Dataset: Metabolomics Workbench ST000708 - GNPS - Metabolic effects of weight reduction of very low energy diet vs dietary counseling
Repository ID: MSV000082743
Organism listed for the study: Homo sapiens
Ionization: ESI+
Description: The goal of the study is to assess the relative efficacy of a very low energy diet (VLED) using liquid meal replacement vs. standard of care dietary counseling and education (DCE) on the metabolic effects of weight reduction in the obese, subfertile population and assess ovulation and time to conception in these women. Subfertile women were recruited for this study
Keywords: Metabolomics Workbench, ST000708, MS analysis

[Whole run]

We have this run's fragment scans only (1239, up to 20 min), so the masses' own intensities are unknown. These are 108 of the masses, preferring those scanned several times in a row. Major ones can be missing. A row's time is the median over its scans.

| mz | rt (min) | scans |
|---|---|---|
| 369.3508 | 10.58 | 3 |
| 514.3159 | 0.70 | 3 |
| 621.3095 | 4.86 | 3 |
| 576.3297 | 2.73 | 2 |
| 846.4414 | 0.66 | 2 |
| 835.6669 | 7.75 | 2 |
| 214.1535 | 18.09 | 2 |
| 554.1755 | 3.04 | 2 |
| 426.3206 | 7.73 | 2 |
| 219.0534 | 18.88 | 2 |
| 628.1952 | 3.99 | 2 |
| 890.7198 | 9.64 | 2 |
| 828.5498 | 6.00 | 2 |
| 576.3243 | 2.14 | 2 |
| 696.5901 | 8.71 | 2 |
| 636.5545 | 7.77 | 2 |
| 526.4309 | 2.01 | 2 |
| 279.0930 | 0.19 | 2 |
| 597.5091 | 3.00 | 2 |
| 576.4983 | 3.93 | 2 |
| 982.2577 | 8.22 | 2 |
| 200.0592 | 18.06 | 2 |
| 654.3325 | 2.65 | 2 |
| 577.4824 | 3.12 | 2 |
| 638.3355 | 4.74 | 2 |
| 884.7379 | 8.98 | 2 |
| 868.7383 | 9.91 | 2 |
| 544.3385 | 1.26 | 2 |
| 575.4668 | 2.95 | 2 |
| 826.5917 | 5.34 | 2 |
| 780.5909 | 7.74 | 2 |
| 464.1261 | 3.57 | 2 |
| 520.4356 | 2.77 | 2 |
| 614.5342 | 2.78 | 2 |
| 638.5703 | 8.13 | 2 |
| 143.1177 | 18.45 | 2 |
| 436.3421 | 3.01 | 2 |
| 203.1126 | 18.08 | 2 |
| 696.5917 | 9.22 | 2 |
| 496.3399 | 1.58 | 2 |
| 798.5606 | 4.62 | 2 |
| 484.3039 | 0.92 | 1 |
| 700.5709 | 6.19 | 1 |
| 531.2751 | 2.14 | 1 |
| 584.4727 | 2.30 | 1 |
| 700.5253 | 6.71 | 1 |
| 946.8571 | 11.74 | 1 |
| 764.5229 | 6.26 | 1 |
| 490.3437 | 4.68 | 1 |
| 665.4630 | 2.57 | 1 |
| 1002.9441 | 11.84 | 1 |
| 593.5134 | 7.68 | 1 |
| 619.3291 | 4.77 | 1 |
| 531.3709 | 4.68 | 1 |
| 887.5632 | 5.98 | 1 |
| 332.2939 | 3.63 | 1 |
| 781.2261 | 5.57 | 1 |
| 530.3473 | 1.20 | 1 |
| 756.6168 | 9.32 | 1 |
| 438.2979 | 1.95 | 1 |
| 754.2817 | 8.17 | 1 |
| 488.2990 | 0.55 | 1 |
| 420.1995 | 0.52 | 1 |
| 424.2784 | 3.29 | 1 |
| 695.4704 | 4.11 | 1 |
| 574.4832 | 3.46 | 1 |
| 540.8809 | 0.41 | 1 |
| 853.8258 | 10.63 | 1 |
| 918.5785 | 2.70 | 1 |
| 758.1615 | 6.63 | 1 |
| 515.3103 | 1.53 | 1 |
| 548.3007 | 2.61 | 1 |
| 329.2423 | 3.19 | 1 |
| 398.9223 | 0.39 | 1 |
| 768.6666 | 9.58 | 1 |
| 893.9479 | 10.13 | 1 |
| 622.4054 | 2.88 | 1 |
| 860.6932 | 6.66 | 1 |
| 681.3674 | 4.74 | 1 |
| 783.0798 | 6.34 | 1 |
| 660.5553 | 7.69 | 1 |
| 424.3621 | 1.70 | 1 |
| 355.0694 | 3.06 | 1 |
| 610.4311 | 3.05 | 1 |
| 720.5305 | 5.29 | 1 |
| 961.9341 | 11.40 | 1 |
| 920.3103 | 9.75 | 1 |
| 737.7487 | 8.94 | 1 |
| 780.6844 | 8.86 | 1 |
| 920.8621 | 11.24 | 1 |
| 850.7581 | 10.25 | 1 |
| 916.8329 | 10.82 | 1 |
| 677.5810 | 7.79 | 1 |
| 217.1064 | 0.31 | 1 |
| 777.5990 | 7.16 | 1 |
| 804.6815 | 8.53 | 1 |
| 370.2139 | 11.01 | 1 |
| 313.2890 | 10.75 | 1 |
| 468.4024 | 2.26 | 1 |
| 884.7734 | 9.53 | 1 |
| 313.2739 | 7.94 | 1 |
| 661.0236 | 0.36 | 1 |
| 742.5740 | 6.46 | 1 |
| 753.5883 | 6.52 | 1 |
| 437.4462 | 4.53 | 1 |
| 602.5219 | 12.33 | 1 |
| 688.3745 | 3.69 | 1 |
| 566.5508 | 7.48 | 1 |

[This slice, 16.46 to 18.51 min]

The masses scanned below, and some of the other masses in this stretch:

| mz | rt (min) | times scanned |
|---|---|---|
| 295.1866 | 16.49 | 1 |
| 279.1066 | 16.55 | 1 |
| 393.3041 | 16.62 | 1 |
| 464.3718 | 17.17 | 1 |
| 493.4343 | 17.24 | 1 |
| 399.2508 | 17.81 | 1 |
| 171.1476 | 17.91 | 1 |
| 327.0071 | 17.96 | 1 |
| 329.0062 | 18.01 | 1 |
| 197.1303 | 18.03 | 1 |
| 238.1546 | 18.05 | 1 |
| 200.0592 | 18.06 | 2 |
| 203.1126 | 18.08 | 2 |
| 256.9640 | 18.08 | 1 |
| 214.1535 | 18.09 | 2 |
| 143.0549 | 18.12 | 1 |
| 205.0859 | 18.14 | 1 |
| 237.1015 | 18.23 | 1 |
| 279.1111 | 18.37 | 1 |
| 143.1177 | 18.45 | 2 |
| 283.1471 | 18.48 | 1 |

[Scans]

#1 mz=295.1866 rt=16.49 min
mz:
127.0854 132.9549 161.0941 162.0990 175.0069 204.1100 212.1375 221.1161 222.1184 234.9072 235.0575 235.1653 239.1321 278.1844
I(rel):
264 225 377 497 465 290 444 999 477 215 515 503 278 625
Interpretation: Losses from the precursor: C2H4O2 to 235.1653. Formula: undetermined. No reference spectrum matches.

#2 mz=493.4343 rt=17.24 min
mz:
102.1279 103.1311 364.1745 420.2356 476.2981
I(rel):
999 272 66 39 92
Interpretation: Small ions: 102.1279 C6H16N+. Candidate ion formulas, none certain: C30H57N2O3+, score 0.09. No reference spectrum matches.

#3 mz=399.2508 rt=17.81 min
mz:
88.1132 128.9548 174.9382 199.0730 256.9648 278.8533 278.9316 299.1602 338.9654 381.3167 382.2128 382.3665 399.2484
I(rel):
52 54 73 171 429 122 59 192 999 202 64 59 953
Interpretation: Tentative composition C18H40O7P+.

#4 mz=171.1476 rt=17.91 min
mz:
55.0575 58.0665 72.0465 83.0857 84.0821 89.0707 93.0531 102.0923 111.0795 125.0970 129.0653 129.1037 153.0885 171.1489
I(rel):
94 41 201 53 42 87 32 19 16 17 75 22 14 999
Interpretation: Likely formula C9H18N2O ([M+H]+, ion C9H19N2O+).

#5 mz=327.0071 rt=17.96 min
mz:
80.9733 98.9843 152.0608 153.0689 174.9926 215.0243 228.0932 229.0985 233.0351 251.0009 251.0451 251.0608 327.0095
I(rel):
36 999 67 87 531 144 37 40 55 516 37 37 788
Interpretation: Likely formula C9H18Cl3O4P ([M+H]+, ion C9H19Cl3O4P+).

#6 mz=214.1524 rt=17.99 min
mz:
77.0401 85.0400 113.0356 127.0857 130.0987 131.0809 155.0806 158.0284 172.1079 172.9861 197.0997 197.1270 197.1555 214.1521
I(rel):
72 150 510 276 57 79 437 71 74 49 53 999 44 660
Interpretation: Formula: undetermined. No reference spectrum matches.

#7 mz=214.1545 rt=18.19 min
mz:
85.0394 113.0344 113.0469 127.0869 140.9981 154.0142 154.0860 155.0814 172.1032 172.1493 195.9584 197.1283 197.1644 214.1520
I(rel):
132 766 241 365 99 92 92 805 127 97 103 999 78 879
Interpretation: Losses from the precursor: NH3 to 197.1283, C3H9N to 155.0814. Small ions: 127.0869 C6H11N2O+, 85.0394 C3H5N2O+. Candidate ion formulas, none certain: C10H20N3O2+, score 0.94. Top candidate: [M+H]+ of C10H19N3O2. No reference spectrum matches.

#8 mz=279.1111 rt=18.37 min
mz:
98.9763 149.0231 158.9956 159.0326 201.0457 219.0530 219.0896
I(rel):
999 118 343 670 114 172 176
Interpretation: Reads as metal adduct ion.

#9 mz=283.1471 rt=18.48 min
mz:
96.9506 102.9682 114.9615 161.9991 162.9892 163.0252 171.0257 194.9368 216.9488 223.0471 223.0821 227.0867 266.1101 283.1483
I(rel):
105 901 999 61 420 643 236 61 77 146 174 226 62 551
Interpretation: Tentative composition C12H28O3PS+. Some main peaks are unassigned, so the spectrum may be mixed.

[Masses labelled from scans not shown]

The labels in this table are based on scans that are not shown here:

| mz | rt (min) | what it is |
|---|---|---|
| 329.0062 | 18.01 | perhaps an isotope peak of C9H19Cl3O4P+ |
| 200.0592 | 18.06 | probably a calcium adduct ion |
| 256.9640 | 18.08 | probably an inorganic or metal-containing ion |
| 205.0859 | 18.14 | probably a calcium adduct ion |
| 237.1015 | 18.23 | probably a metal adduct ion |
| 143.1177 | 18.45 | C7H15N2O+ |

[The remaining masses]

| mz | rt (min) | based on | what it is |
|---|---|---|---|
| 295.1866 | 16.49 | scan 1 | unknown |
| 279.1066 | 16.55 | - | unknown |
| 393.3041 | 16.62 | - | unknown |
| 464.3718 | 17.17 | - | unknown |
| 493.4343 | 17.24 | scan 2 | unknown |
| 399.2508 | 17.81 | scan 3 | tentatively C18H40O7P+ |
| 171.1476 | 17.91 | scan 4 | probably C9H18N2O [M+H]+ |
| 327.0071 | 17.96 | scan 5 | probably C9H18Cl3O4P [M+H]+ |
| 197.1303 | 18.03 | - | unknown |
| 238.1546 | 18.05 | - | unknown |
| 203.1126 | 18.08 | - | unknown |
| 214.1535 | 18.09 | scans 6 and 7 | unknown |
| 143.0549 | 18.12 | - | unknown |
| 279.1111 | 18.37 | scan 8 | probably a metal adduct ion |
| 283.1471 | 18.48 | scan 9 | tentatively C12H28O3PS+ (the spectrum may be mixed) |